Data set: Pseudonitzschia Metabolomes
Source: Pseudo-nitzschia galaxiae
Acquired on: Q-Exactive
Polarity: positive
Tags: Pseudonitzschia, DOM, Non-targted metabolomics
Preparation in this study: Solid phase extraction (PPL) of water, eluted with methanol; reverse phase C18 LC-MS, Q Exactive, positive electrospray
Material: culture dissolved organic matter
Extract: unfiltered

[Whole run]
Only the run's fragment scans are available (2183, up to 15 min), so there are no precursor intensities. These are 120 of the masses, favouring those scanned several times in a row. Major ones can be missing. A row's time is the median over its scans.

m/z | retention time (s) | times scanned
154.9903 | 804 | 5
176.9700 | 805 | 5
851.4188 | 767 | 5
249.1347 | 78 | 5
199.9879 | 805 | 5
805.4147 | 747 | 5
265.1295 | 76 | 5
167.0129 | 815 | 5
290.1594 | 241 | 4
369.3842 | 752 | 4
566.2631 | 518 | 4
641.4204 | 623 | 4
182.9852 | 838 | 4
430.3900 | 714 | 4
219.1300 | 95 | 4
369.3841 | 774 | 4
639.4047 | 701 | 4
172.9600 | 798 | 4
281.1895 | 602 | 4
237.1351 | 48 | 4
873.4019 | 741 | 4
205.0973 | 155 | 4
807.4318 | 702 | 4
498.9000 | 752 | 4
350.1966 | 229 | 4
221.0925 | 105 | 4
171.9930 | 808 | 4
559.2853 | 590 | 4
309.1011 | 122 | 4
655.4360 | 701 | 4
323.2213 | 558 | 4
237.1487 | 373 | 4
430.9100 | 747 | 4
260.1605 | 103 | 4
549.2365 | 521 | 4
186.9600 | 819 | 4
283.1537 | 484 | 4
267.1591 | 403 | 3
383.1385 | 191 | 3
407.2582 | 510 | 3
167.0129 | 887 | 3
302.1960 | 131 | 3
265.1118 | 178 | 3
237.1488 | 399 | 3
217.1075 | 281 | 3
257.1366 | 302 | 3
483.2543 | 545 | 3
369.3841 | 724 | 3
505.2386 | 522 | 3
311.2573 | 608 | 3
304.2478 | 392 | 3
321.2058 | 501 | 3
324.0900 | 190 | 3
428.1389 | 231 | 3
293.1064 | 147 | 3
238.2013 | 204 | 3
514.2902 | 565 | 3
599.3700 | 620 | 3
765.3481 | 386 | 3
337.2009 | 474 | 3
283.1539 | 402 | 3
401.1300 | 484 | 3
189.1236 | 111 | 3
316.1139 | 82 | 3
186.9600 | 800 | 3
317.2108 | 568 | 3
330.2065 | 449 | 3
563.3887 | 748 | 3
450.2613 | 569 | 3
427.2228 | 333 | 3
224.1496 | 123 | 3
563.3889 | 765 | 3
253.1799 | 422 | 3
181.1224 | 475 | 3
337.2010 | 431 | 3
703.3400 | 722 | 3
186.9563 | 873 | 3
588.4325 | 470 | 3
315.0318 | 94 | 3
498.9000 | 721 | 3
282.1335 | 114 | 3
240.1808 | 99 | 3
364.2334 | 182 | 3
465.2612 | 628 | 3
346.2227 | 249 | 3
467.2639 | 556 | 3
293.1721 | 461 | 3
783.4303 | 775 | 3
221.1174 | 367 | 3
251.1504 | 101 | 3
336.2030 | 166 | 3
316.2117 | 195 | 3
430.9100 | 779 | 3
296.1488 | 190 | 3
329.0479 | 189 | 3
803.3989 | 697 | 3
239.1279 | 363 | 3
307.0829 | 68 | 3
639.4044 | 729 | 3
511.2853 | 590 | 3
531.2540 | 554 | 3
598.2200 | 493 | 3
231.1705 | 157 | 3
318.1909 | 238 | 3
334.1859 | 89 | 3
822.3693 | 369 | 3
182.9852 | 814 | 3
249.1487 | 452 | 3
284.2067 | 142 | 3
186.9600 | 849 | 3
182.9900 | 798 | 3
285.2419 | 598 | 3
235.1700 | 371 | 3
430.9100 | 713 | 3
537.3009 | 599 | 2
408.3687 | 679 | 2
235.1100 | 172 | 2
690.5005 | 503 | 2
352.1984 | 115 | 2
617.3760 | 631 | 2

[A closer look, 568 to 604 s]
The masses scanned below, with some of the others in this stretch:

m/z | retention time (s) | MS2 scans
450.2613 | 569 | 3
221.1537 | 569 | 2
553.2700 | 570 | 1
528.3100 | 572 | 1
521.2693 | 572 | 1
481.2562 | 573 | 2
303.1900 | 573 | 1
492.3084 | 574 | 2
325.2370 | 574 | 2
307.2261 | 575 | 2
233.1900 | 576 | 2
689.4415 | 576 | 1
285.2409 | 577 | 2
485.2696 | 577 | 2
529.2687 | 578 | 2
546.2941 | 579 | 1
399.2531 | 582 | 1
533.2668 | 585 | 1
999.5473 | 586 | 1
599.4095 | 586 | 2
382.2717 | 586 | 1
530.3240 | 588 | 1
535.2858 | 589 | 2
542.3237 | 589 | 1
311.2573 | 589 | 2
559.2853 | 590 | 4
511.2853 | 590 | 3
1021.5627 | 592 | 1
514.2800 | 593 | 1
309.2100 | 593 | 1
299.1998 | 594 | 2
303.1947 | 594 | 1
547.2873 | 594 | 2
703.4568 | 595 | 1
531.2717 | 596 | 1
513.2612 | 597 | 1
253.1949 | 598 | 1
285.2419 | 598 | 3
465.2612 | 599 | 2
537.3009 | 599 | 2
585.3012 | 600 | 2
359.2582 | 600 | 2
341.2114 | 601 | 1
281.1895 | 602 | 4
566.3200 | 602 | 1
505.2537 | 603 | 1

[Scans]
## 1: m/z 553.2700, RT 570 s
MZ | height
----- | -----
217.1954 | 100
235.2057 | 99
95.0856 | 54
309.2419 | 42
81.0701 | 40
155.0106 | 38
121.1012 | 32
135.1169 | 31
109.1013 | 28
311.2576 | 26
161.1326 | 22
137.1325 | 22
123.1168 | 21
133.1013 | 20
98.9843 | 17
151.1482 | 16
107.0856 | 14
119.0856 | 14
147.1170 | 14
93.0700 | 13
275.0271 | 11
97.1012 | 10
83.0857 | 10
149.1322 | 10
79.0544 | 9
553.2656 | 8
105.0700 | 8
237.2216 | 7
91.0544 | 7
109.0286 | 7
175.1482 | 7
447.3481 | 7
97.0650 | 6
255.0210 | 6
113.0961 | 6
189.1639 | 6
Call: A weak lead: SQMG 16:2, C25H44O11S, [M+H]+. (p = 0.50).
Annotated peaks:
m/z 79.0544 C6H7+
m/z 81.0701 C6H9+
m/z 83.0857 C6H11+
m/z 91.0544 C7H7+
m/z 93.0700 C7H9+
m/z 95.0856 C7H11+
m/z 97.0650 C6H9O+
m/z 97.1012 C7H13+
m/z 105.0700 C8H9+
m/z 107.0856 C8H11+
m/z 109.0286 C6H5O2+
m/z 109.1013 C8H13+
m/z 113.0961 C7H13O+
m/z 119.0856 C9H11+
m/z 121.1012 C9H13+
m/z 123.1168 C9H15+
m/z 133.1013 C10H13+
m/z 135.1169 C10H15+
m/z 137.1325 C10H17+
m/z 147.1170 C11H15+
m/z 149.1322 C11H17+
m/z 151.1482 C11H19+
m/z 161.1326 C12H17+
m/z 175.1482 C13H19+
m/z 189.1639 C14H21+
m/z 217.1954 C16H25+
m/z 235.2057 C16H27O+
m/z 237.2216 C16H29O+
m/z 309.2419 C19H33O3+
m/z 311.2576 C19H35O3+
m/z 553.2656 precursor

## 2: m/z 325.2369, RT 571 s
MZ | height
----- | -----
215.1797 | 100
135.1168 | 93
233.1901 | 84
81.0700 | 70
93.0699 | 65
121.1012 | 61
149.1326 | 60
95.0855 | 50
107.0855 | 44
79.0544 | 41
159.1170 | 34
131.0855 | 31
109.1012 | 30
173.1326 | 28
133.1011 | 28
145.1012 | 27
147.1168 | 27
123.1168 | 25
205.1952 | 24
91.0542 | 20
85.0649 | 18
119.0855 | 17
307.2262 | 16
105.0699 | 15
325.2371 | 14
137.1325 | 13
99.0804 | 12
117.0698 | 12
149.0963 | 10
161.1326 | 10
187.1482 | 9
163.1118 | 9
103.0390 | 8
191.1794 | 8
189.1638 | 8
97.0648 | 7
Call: Probably MG 16:3, C19H32O4, as [M+H]+. (p = 0.88).
Annotated peaks:
m/z 79.0544 C6H7+
m/z 81.0700 C6H9+
m/z 85.0649 C5H9O+
m/z 91.0542 C7H7+
m/z 93.0699 C7H9+
m/z 95.0855 C7H11+
m/z 97.0648 C6H9O+
m/z 99.0804 C6H11O+
m/z 103.0390 C4H7O3+
m/z 105.0699 C8H9+
m/z 107.0855 C8H11+
m/z 109.1012 C8H13+
m/z 117.0698 C9H9+
m/z 119.0855 C9H11+
m/z 121.1012 C9H13+
m/z 123.1168 C9H15+
m/z 131.0855 C10H11+
m/z 133.1011 C10H13+ (loss of C9H20O4)
m/z 135.1168 C10H15+ (loss of C9H18O4)
m/z 137.1325 C10H17+ (loss of C9H16O4)
m/z 145.1012 C11H13+
m/z 147.1168 C11H15+ (loss of C8H18O4)
m/z 149.0963 C10H13O+ (loss of C9H20O3)
m/z 149.1326 C11H17+ (loss of C8H16O4)
m/z 159.1170 C12H15+
m/z 161.1326 C12H17+ (loss of C7H16O4)
m/z 163.1118 C11H15O+ (loss of C8H18O3)
m/z 173.1326 C13H17+
m/z 189.1638 C14H21+ (loss of C5H12O4)
m/z 191.1794 C14H23+ (loss of C5H10O4)
m/z 205.1952 C15H25+ (loss of C4H8O4)
m/z 215.1797 C16H23+
m/z 233.1901 C16H25O+ (loss of C3H8O3)
m/z 307.2262 C19H31O3+ (loss of H2O)
m/z 325.2371 precursor

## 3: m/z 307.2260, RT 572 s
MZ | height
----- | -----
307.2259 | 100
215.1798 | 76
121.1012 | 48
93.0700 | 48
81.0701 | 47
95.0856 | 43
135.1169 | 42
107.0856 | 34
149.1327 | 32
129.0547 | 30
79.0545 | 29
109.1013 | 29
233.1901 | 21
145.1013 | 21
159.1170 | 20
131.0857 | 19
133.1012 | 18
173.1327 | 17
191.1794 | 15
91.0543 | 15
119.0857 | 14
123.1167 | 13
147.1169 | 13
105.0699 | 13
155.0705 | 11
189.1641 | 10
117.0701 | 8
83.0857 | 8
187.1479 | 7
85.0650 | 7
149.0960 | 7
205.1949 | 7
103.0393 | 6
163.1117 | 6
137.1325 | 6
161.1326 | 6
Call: Appears at about the same time as scan 2, and the two masses fit one molecule, C19H32O4, as [M+H]+ there and [M+H-H2O]+ here. So this ion is probably C19H31O3+.
Annotated peaks:
m/z 79.0545 C6H7+
m/z 81.0701 C6H9+
m/z 83.0857 C6H11+
m/z 85.0650 C5H9O+
m/z 91.0543 C7H7+
m/z 93.0700 C7H9+
m/z 95.0856 C7H11+
m/z 103.0393 C4H7O3+
m/z 105.0699 C8H9+
m/z 107.0856 C8H11+
m/z 109.1013 C8H13+ (loss of C11H18O3)
m/z 117.0701 C9H9+ (loss of C10H22O3)
m/z 119.0857 C9H11+ (loss of C10H20O3)
m/z 121.1012 C9H13+ (loss of C10H18O3)
m/z 123.1167 C9H15+ (loss of C10H16O3)
m/z 129.0547 C6H9O3+ (loss of C13H22)
m/z 131.0857 C10H11+ (loss of C9H20O3)
m/z 133.1012 C10H13+ (loss of C9H18O3)
m/z 135.1169 C10H15+ (loss of C9H16O3)
m/z 137.1325 C10H17+ (loss of C9H14O3)
m/z 145.1013 C11H13+ (loss of C8H18O3)
m/z 147.1169 C11H15+ (loss of C8H16O3)
m/z 149.0960 C10H13O+ (loss of C9H18O2)
m/z 149.1327 C11H17+ (loss of C8H14O3)
m/z 155.0705 C8H11O3+ (loss of C11H20)
m/z 159.1170 C12H15+ (loss of C7H16O3)
m/z 161.1326 C12H17+ (loss of C7H14O3)
m/z 163.1117 C11H15O+ (loss of C8H16O2)
m/z 173.1327 C13H17+ (loss of C6H14O3)
m/z 187.1479 C14H19+ (loss of C5H12O3)
m/z 189.1641 C14H21+ (loss of C5H10O3)
m/z 191.1794 C14H23+ (loss of C5H8O3)
m/z 205.1949 C15H25+ (loss of C4H6O3)
m/z 215.1798 C16H23+ (loss of C3H8O3)
m/z 233.1901 C16H25O+ (loss of C3H6O2)
m/z 307.2259 precursor

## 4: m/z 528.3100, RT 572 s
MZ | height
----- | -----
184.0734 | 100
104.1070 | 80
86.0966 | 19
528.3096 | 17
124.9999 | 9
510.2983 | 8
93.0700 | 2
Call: Fragments are those of a lysophosphatidylcholine. Mass fits LPC 19:5, C27H46NO7P, as [M+H]+.
Annotated peaks:
m/z 86.0966 C5H12N+
m/z 104.1070 C5H14NO+
m/z 124.9999 C2H6O4P+
m/z 184.0734 C5H15NO4P+
m/z 510.2983 C27H45NO6P+ (loss of H2O)
m/z 528.3096 precursor

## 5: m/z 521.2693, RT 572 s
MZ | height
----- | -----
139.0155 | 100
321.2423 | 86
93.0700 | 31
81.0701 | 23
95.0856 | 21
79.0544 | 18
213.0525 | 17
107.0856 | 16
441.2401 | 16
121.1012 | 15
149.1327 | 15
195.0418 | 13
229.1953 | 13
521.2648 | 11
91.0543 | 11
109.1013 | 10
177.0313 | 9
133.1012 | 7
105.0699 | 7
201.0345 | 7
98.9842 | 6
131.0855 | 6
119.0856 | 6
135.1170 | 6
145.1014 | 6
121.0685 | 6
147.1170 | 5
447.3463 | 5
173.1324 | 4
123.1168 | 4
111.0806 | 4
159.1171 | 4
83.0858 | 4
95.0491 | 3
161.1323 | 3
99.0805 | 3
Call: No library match. Formula: undetermined. Small ions: 149.1327 C11H17+, 147.1170 C11H15+, 145.1014 C11H13+, 135.1170 C10H15+, 133.1012 C10H13+, 131.0855 C10H11+, 121.1012 C9H13+, 119.0856 C9H11+, 109.1013 C8H13+, 107.0856 C8H11+, 105.0699 C8H9+, 95.0856 C7H11+, 93.0700 C7H9+, 91.0543 C7H7+, 81.0701 C6H9+, 79.0544 C6H7+.

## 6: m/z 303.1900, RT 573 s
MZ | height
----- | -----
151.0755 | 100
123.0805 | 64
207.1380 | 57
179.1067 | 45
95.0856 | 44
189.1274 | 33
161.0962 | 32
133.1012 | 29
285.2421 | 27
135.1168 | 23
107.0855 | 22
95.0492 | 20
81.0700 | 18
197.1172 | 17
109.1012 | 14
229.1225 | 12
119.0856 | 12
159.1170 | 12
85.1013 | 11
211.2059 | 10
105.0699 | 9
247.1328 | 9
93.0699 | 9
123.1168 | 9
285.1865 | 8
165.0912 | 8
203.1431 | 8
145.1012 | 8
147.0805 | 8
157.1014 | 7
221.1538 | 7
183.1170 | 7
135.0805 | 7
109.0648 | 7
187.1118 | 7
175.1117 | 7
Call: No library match. Formula: undetermined. Small ions: 159.1170 C12H15+, 157.1014 C12H13+, 145.1012 C11H13+, 135.1168 C10H15+, 133.1012 C10H13+, 123.1168 C9H15+, 123.0805 C8H11O+, 119.0856 C9H11+, 109.1012 C8H13+, 109.0648 C7H9O+, 107.0855 C8H11+, 105.0699 C8H9+, 95.0856 C7H11+, 95.0492 C6H7O+, 93.0699 C7H9+, 85.1013 C6H13+, 81.0700 C6H9+.

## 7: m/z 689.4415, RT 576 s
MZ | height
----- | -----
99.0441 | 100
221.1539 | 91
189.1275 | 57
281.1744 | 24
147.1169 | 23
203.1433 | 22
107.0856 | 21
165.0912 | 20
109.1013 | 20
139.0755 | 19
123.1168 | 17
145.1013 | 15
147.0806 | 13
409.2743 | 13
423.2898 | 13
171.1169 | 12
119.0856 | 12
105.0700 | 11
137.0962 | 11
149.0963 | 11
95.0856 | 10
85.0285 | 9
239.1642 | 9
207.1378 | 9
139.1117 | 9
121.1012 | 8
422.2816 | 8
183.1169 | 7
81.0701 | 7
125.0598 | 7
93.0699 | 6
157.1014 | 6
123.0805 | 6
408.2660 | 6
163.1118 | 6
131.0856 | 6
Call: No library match. Formula candidates: C43H61O7+ 0.81. If right, neutral C43H60O7, [M+H]+. If C43H61O7+: peaks explained: 423.2898 C28H39O3+, 409.2743 C27H37O3+, 281.1744 C16H25O4+, 239.1642 C14H23O3+, 221.1539 C14H21O2+, 207.1378 C13H19O2+, 203.1433 C14H19O+, 189.1275 C13H17O+, 183.1169 C14H15+, 171.1169 C13H15+, 165.0912 C10H13O2+, 163.1118 C11H15O+, 157.1014 C12H13+, 149.0963 C10H13O+, 147.1169 C11H15+, 147.0806 C10H11O+, 145.1013 C11H13+, 139.1117 C9H15O+, 139.0755 C8H11O2+, 137.0962 C9H13O+, 131.0856 C10H11+, 125.0598 C7H9O2+, 123.1168 C9H15+, 123.0805 C8H11O+, 121.1012 C9H13+, 119.0856 C9H11+, 109.1013 C8H13+, 107.0856 C8H11+, 105.0700 C8H9+, 99.0441 C5H7O2+, 95.0856 C7H11+, 93.0699 C7H9+, 85.0285 C4H5O2+, 81.0701 C6H9+.

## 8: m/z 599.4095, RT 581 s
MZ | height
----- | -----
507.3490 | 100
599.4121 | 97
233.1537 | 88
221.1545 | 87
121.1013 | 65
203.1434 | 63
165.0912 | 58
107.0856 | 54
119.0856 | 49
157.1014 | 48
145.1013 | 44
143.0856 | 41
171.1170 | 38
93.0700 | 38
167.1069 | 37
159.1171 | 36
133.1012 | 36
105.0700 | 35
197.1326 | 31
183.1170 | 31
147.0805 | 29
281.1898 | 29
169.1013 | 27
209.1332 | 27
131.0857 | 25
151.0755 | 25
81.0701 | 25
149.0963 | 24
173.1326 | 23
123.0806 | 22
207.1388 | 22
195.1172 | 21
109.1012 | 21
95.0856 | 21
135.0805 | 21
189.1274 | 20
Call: Ion formula C40H55O4+; adduct and structure open. (p = 0.99). Class: Prenol lipids.
Annotated peaks:
m/z 81.0701 C6H9+
m/z 93.0700 C7H9+
m/z 95.0856 C7H11+
m/z 105.0700 C8H9+
m/z 107.0856 C8H11+
m/z 109.1012 C8H13+
m/z 119.0856 C9H11+
m/z 121.1013 C9H13+
m/z 123.0806 C8H11O+
m/z 131.0857 C10H11+
m/z 133.1012 C10H13+
m/z 135.0805 C9H11O+
m/z 143.0856 C11H11+
m/z 145.1013 C11H13+
m/z 147.0805 C10H11O+
m/z 149.0963 C10H13O+
m/z 151.0755 C9H11O2+
m/z 157.1014 C12H13+
m/z 159.1171 C12H15+
m/z 165.0912 C10H13O2+
m/z 167.1069 C10H15O2+
m/z 169.1013 C13H13+
m/z 171.1170 C13H15+
m/z 173.1326 C13H17+
m/z 183.1170 C14H15+
m/z 189.1274 C13H17O+
m/z 195.1172 C15H15+
m/z 197.1326 C15H17+
m/z 203.1434 C14H19O+
m/z 207.1388 C13H19O2+
m/z 209.1332 C16H17+
m/z 221.1545 C14H21O2+
m/z 233.1537 C15H21O2+
m/z 281.1898 C20H25O+
m/z 599.4121 precursor

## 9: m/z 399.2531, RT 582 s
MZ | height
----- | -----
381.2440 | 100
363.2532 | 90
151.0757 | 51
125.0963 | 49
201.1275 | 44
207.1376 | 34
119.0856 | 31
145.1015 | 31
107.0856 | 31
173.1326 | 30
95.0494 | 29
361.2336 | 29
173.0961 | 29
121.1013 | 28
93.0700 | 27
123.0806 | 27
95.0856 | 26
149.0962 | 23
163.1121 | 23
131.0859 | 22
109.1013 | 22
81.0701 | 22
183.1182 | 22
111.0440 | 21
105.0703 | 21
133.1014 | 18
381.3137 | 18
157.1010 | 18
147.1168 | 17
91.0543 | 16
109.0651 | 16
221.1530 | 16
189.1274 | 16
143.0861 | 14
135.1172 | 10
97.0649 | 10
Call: C25H35O4+; most likely C25H34O4 as [M+H]+. No structure assigned. (p = 0.74).
Annotated peaks:
m/z 81.0701 C6H9+
m/z 91.0543 C7H7+
m/z 93.0700 C7H9+
m/z 95.0494 C6H7O+
m/z 95.0856 C7H11+
m/z 97.0649 C6H9O+
m/z 105.0703 C8H9+
m/z 107.0856 C8H11+
m/z 109.0651 C7H9O+
m/z 109.1013 C8H13+
m/z 111.0440 C6H7O2+
m/z 119.0856 C9H11+
m/z 121.1013 C9H13+
m/z 123.0806 C8H11O+
m/z 125.0963 C8H13O+
m/z 131.0859 C10H11+
m/z 133.1014 C10H13+
m/z 135.1172 C10H15+
m/z 143.0861 C11H11+
m/z 145.1015 C11H13+
m/z 147.1168 C11H15+
m/z 149.0962 C10H13O+
m/z 151.0757 C9H11O2+
m/z 157.1010 C12H13+
m/z 163.1121 C11H15O+
m/z 173.0961 C12H13O+
m/z 173.1326 C13H17+
m/z 189.1274 C13H17O+
m/z 201.1275 C14H17O+ (loss of C11H18O3)
m/z 207.1376 C13H19O2+ (loss of C12H16O2)
m/z 221.1530 C14H21O2+ (loss of C11H14O2)

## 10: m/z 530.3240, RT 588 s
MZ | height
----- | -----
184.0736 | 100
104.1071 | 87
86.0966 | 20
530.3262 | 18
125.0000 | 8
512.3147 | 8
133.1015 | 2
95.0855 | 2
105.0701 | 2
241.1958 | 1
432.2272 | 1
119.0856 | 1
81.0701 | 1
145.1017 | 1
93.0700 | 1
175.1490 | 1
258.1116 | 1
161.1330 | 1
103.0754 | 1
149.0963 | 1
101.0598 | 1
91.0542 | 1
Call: Level 3: LPC 19:4 | C27H48NO7P | [M+H]+.
Annotated peaks:
m/z 86.0966 C5H12N+
m/z 104.1071 C5H14NO+
m/z 125.0000 C2H6O4P+
m/z 184.0736 C5H15NO4P+
m/z 512.3147 C27H47NO6P+ (loss of H2O)
m/z 530.3262 precursor

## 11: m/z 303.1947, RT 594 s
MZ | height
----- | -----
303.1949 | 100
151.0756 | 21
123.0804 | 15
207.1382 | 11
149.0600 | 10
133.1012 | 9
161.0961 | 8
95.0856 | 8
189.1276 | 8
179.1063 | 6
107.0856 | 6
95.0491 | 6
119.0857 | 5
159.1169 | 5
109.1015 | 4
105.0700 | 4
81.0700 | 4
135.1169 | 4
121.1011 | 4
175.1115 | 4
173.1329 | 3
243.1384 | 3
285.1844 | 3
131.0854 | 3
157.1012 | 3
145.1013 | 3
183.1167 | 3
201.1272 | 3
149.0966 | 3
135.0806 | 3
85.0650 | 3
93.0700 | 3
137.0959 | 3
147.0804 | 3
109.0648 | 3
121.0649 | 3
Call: Ion formula C19H27O3+; adduct and structure open. (p = 1.00).
Annotated peaks:
m/z 81.0700 C6H9+
m/z 85.0650 C5H9O+
m/z 93.0700 C7H9+
m/z 95.0491 C6H7O+
m/z 95.0856 C7H11+
m/z 105.0700 C8H9+ (loss of C11H18O3)
m/z 107.0856 C8H11+ (loss of C11H16O3)
m/z 109.0648 C7H9O+ (loss of C12H18O2)
m/z 109.1015 C8H13+ (loss of C11H14O3)
m/z 119.0857 C9H11+ (loss of C10H16O3)
m/z 121.0649 C8H9O+ (loss of C11H18O2)
m/z 121.1011 C9H13+ (loss of C10H14O3)
m/z 123.0804 C8H11O+ (loss of C11H16O2)
m/z 131.0854 C10H11+ (loss of C9H16O3)
m/z 133.1012 C10H13+ (loss of C9H14O3)
m/z 135.0806 C9H11O+ (loss of C10H16O2)
m/z 135.1169 C10H15+ (loss of C9H12O3)
m/z 137.0959 C9H13O+ (loss of C10H14O2)
m/z 145.1013 C11H13+ (loss of C8H14O3)
m/z 147.0804 C10H11O+ (loss of C9H16O2)
m/z 149.0600 C9H9O2+ (loss of C10H18O)
m/z 149.0966 C10H13O+ (loss of C9H14O2)
m/z 151.0756 C9H11O2+ (loss of C10H16O)
m/z 157.1012 C12H13+ (loss of C7H14O3)
m/z 159.1169 C12H15+ (loss of C7H12O3)
m/z 161.0961 C11H13O+ (loss of C8H14O2)
m/z 173.1329 C13H17+ (loss of C6H10O3)
m/z 175.1115 C12H15O+ (loss of C7H12O2)
m/z 179.1063 C11H15O2+ (loss of C8H12O)
m/z 183.1167 C14H15+ (loss of C5H12O3)
m/z 189.1276 C13H17O+ (loss of C6H10O2)
m/z 201.1272 C14H17O+ (loss of C5H10O2)
m/z 207.1382 C13H19O2+ (loss of C6H8O)
m/z 243.1384 C16H19O2+ (loss of C3H8O)
m/z 285.1844 C19H25O2+ (loss of H2O)
m/z 303.1949 precursor

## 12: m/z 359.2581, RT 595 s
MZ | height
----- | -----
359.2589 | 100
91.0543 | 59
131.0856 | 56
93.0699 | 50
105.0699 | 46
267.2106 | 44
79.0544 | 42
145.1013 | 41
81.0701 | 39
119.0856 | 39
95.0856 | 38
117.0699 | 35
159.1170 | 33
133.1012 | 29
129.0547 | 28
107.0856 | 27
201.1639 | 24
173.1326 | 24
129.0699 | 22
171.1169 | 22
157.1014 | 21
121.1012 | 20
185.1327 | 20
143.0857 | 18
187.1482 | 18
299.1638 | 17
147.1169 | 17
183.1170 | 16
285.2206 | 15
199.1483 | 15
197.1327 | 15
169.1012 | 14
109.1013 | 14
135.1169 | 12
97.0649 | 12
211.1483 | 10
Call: Ion formula C23H35O3+; adduct and structure open. (p = 1.00).
Annotated peaks:
m/z 79.0544 C6H7+
m/z 81.0701 C6H9+
m/z 91.0543 C7H7+
m/z 93.0699 C7H9+
m/z 95.0856 C7H11+
m/z 97.0649 C6H9O+
m/z 105.0699 C8H9+
m/z 107.0856 C8H11+
m/z 109.1013 C8H13+
m/z 117.0699 C9H9+
m/z 119.0856 C9H11+
m/z 121.1012 C9H13+
m/z 129.0547 C6H9O3+
m/z 129.0699 C10H9+
m/z 131.0856 C10H11+
m/z 133.1012 C10H13+
m/z 135.1169 C10H15+
m/z 143.0857 C11H11+
m/z 145.1013 C11H13+
m/z 147.1169 C11H15+
m/z 157.1014 C12H13+
m/z 159.1170 C12H15+
m/z 169.1012 C13H13+ (loss of C10H22O3)
m/z 171.1169 C13H15+ (loss of C10H20O3)
m/z 173.1326 C13H17+ (loss of C10H18O3)
m/z 183.1170 C14H15+ (loss of C9H20O3)
m/z 185.1327 C14H17+ (loss of C9H18O3)
m/z 187.1482 C14H19+ (loss of C9H16O3)
m/z 197.1327 C15H17+ (loss of C8H18O3)
m/z 199.1483 C15H19+ (loss of C8H16O3)
m/z 201.1639 C15H21+ (loss of C8H14O3)
m/z 211.1483 C16H19+ (loss of C7H16O3)
m/z 267.2106 C20H27+ (loss of C3H8O3)
m/z 285.2206 C20H29O+ (loss of C3H6O2)
m/z 359.2589 precursor

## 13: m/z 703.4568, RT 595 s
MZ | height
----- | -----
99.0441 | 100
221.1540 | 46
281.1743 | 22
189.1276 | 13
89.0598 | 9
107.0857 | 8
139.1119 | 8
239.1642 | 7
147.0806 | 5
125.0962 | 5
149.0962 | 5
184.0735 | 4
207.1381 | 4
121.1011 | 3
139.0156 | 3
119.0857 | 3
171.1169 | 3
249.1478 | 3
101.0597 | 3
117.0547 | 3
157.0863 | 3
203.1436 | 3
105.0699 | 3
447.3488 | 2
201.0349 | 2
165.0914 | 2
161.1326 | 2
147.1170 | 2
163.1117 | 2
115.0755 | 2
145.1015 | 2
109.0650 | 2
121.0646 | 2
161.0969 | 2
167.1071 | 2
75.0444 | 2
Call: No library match. Formula candidates: C44H63O7+ 0.78. If right, neutral C44H62O7, [M+H]+. If C44H63O7+: peaks explained: 281.1743 C16H25O4+, 239.1642 C14H23O3+, 221.1540 C14H21O2+, 189.1276 C13H17O+, 149.0962 C10H13O+, 147.0806 C10H11O+, 139.1119 C9H15O+, 125.0962 C8H13O+, 107.0857 C8H11+, 99.0441 C5H7O2+.

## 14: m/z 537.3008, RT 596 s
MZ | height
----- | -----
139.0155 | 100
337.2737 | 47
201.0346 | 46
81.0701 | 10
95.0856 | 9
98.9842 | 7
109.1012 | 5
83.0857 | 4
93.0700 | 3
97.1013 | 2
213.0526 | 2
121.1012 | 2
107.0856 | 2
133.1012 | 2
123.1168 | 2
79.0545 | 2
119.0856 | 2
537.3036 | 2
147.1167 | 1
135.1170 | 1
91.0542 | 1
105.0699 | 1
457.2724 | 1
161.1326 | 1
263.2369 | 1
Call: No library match. Formula candidates: C26H50O7PS+ 0.09. Small ions: 95.0856 C7H11+, 81.0701 C6H9+.

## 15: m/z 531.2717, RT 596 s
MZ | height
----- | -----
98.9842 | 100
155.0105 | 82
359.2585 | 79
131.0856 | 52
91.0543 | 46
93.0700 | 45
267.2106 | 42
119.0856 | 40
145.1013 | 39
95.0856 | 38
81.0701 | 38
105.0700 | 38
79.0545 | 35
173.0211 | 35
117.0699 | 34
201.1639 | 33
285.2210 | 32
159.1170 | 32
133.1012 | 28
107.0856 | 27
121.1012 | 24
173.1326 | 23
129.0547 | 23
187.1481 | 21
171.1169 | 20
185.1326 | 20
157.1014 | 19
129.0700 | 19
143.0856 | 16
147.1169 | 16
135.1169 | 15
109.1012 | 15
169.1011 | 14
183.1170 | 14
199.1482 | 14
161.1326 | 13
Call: A weak lead: LPG 20:5, C26H43O9P, [M+H]+. (p = 0.59).
Annotated peaks:
m/z 79.0545 C6H7+
m/z 81.0701 C6H9+
m/z 91.0543 C7H7+
m/z 93.0700 C7H9+
m/z 95.0856 C7H11+
m/z 98.9842 H4O4P+
m/z 105.0700 C8H9+
m/z 107.0856 C8H11+
m/z 109.1012 C8H13+
m/z 117.0699 C9H9+
m/z 119.0856 C9H11+
m/z 121.1012 C9H13+
m/z 129.0547 C6H9O3+
m/z 129.0700 C10H9+
m/z 131.0856 C10H11+
m/z 133.1012 C10H13+
m/z 135.1169 C10H15+
m/z 143.0856 C11H11+
m/z 145.1013 C11H13+
m/z 147.1169 C11H15+
m/z 155.0105 C3H8O5P+
m/z 157.1014 C12H13+
m/z 159.1170 C12H15+
m/z 161.1326 C12H17+
m/z 169.1011 C13H13+
m/z 171.1169 C13H15+
m/z 173.0211 C3H10O6P+
m/z 173.1326 C13H17+
m/z 183.1170 C14H15+
m/z 185.1326 C14H17+
m/z 187.1481 C14H19+
m/z 199.1482 C15H19+
m/z 201.1639 C15H21+
m/z 267.2106 C20H27+
m/z 285.2210 C20H29O+
m/z 359.2585 C23H35O3+ (loss of C3H9O6P)

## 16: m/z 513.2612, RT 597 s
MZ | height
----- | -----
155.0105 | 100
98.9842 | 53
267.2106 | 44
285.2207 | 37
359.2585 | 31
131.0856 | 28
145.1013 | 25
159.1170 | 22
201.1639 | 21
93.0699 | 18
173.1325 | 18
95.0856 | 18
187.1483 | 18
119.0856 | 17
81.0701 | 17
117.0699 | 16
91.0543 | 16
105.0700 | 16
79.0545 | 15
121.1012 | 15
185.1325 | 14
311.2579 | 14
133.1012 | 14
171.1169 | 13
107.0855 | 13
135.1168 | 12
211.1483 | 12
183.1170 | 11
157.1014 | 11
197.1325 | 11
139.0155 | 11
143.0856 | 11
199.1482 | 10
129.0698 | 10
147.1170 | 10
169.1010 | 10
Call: Comes out with scan 15, and the two masses fit one molecule, C26H43O9P, as [M+H]+ there and [M+H-H2O]+ here. So this ion is probably C26H42O8P+.
Annotated peaks:
m/z 79.0545 C6H7+
m/z 81.0701 C6H9+
m/z 91.0543 C7H7+
m/z 93.0699 C7H9+
m/z 95.0856 C7H11+
m/z 98.9842 H4O4P+
m/z 105.0700 C8H9+
m/z 107.0855 C8H11+
m/z 117.0699 C9H9+
m/z 119.0856 C9H11+
m/z 121.1012 C9H13+
m/z 129.0698 C10H9+
m/z 131.0856 C10H11+
m/z 133.1012 C10H13+
m/z 135.1168 C10H15+
m/z 139.0155 C3H8O4P+
m/z 143.0856 C11H11+
m/z 145.1013 C11H13+
m/z 147.1170 C11H15+
m/z 155.0105 C3H8O5P+
m/z 157.1014 C12H13+
m/z 159.1170 C12H15+
m/z 169.1010 C13H13+
m/z 171.1169 C13H15+
m/z 173.1325 C13H17+
m/z 183.1170 C14H15+
m/z 185.1325 C14H17+
m/z 187.1483 C14H19+
m/z 197.1325 C15H17+
m/z 199.1482 C15H19+
m/z 201.1639 C15H21+
m/z 211.1483 C16H19+
m/z 267.2106 C20H27+
m/z 285.2207 C20H29O+
m/z 311.2579 C19H35O3+
m/z 359.2585 C23H35O3+ (loss of C3H7O5P)

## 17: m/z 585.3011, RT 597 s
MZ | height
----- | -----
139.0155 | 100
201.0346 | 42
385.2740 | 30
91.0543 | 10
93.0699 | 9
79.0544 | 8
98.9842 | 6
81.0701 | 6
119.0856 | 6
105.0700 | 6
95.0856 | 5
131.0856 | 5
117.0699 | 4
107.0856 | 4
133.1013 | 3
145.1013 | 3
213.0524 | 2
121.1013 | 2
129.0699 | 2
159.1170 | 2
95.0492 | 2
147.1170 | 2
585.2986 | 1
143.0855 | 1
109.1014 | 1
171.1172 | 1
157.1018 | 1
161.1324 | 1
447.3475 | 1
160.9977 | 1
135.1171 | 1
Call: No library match. Formula: undetermined. Small ions: 119.0856 C9H11+, 105.0700 C8H9+, 93.0699 C7H9+, 91.0543 C7H7+, 81.0701 C6H9+, 79.0544 C6H7+.

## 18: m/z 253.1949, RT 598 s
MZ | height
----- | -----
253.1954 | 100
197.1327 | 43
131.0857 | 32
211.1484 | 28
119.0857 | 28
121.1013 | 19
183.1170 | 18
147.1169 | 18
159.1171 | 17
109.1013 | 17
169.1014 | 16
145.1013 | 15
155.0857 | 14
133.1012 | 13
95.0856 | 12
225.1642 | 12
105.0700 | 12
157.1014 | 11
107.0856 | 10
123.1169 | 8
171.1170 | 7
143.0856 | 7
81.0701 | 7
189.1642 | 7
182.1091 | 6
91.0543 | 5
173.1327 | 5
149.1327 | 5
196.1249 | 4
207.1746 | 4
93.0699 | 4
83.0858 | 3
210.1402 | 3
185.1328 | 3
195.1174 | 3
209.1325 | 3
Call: Ion formula probably C19H25+. (p = 0.85).
Annotated peaks:
m/z 81.0701 C6H9+ (loss of C13H16)
m/z 83.0858 C6H11+ (loss of C13H14)
m/z 91.0543 C7H7+ (loss of C12H18)
m/z 93.0699 C7H9+ (loss of C12H16)
m/z 95.0856 C7H11+ (loss of C12H14)
m/z 105.0700 C8H9+ (loss of C11H16)
m/z 107.0856 C8H11+ (loss of C11H14)
m/z 109.1013 C8H13+ (loss of C11H12)
m/z 119.0857 C9H11+ (loss of C10H14)
m/z 121.1013 C9H13+ (loss of C10H12)
m/z 123.1169 C9H15+ (loss of C10H10)
m/z 131.0857 C10H11+ (loss of C9H14)
m/z 133.1012 C10H13+ (loss of C9H12)
m/z 143.0856 C11H11+ (loss of C8H14)
m/z 145.1013 C11H13+ (loss of C8H12)
m/z 147.1169 C11H15+ (loss of C8H10)
m/z 149.1327 C11H17+ (loss of C8H8)
m/z 155.0857 C12H11+ (loss of C7H14)
m/z 157.1014 C12H13+ (loss of C7H12)
m/z 159.1171 C12H15+ (loss of C7H10)
m/z 169.1014 C13H13+ (loss of C6H12)
m/z 171.1170 C13H15+ (loss of C6H10)
m/z 173.1327 C13H17+ (loss of C6H8)
m/z 182.1091 C14H14+•
m/z 183.1170 C14H15+ (loss of C5H10)
m/z 185.1328 C14H17+ (loss of C5H8)
m/z 189.1642 C14H21+ (loss of C5H4)
m/z 195.1174 C15H15+ (loss of C4H10)
m/z 197.1327 C15H17+ (loss of C4H8)
m/z 209.1325 C16H17+ (loss of C3H8)
m/z 211.1484 C16H19+ (loss of C3H6)
m/z 225.1642 C17H21+ (loss of C2H4)
m/z 253.1954 precursor
Chance of each structure for C19H26O [M+H-H2O]+:
6% CC(C=CC#CC=CC1=C(C)CCCC1(C)C)=CCO
6% C=C1CCCC(C)=C1C=CC(C)=CC=CC(C)=CCO
88% something else

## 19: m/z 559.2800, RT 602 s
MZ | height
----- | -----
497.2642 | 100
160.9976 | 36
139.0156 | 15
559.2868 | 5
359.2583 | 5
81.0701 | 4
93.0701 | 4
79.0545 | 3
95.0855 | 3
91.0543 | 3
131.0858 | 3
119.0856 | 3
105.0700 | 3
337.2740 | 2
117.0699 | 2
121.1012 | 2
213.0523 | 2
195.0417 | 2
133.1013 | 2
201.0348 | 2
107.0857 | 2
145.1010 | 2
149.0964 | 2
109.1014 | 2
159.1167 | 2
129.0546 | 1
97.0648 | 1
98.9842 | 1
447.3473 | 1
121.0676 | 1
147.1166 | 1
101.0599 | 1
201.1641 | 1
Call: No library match. Formula candidates: C29H45NaO7P+ 0.12.

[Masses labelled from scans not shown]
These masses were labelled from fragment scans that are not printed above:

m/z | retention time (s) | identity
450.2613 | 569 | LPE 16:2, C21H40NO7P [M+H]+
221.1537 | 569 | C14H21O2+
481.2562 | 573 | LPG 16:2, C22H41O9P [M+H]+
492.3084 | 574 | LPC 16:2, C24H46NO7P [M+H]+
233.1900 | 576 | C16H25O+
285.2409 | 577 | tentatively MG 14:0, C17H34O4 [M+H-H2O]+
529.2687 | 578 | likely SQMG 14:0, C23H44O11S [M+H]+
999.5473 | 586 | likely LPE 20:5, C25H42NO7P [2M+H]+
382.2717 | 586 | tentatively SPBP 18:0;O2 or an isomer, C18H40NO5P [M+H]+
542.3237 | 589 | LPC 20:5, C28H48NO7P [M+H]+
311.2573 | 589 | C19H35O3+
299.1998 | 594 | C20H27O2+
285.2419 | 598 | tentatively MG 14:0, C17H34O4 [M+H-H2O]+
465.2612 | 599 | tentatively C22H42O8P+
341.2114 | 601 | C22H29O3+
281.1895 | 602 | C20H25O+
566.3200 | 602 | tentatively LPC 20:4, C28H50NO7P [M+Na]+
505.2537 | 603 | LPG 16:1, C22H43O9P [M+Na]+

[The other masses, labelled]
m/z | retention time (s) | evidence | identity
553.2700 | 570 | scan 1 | tentatively SQMG 16:2, C25H44O11S [M+H]+
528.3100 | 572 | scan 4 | LPC 19:5, C27H46NO7P [M+H]+
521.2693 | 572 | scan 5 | unknown
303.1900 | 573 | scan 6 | unknown
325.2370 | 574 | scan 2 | likely MG 16:3, C19H32O4 [M+H]+
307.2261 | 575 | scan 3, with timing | probably [M+H-H2O]+ of the molecule that gives 325.2370 (likely MG 16:3)
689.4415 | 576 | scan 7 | unknown
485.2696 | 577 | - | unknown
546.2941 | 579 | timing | probably [M+NH4]+ of the molecule that gives 529.2687 (likely SQMG 14:0)
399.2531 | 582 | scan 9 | probably C25H34O4 [M+H]+
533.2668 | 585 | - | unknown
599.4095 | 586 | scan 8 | C40H55O4+
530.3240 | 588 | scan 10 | LPC 19:4, C27H48NO7P [M+H]+
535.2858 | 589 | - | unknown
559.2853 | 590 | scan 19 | unknown
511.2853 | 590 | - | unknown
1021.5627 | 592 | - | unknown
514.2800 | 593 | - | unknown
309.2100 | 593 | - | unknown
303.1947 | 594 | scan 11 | C19H27O3+
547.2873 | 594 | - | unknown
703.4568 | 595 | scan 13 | unknown
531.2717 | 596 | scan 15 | tentatively LPG 20:5, C26H43O9P [M+H]+
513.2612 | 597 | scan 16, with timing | probably [M+H-H2O]+ of the molecule that gives 531.2717 (tentatively LPG 20:5)
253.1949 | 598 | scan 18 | tentatively C19H25+
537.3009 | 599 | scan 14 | unknown
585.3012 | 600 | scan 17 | unknown
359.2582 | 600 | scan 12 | C23H35O3+

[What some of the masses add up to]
- At 574 s, 2 masses probably come from one molecule, likely MG 16:3 (C19H32O4): 325.2370 [M+H]+ and 307.2261 [M+H-H2O]+.
- At 578 s, 2 masses probably come from one molecule, likely SQMG 14:0 (C23H44O11S): 529.2687 [M+H]+ and 546.2941 [M+NH4]+.
- At 596 s, 2 masses probably come from one molecule, tentatively LPG 20:5 (C26H43O9P): 531.2717 [M+H]+ and 513.2612 [M+H-H2O]+.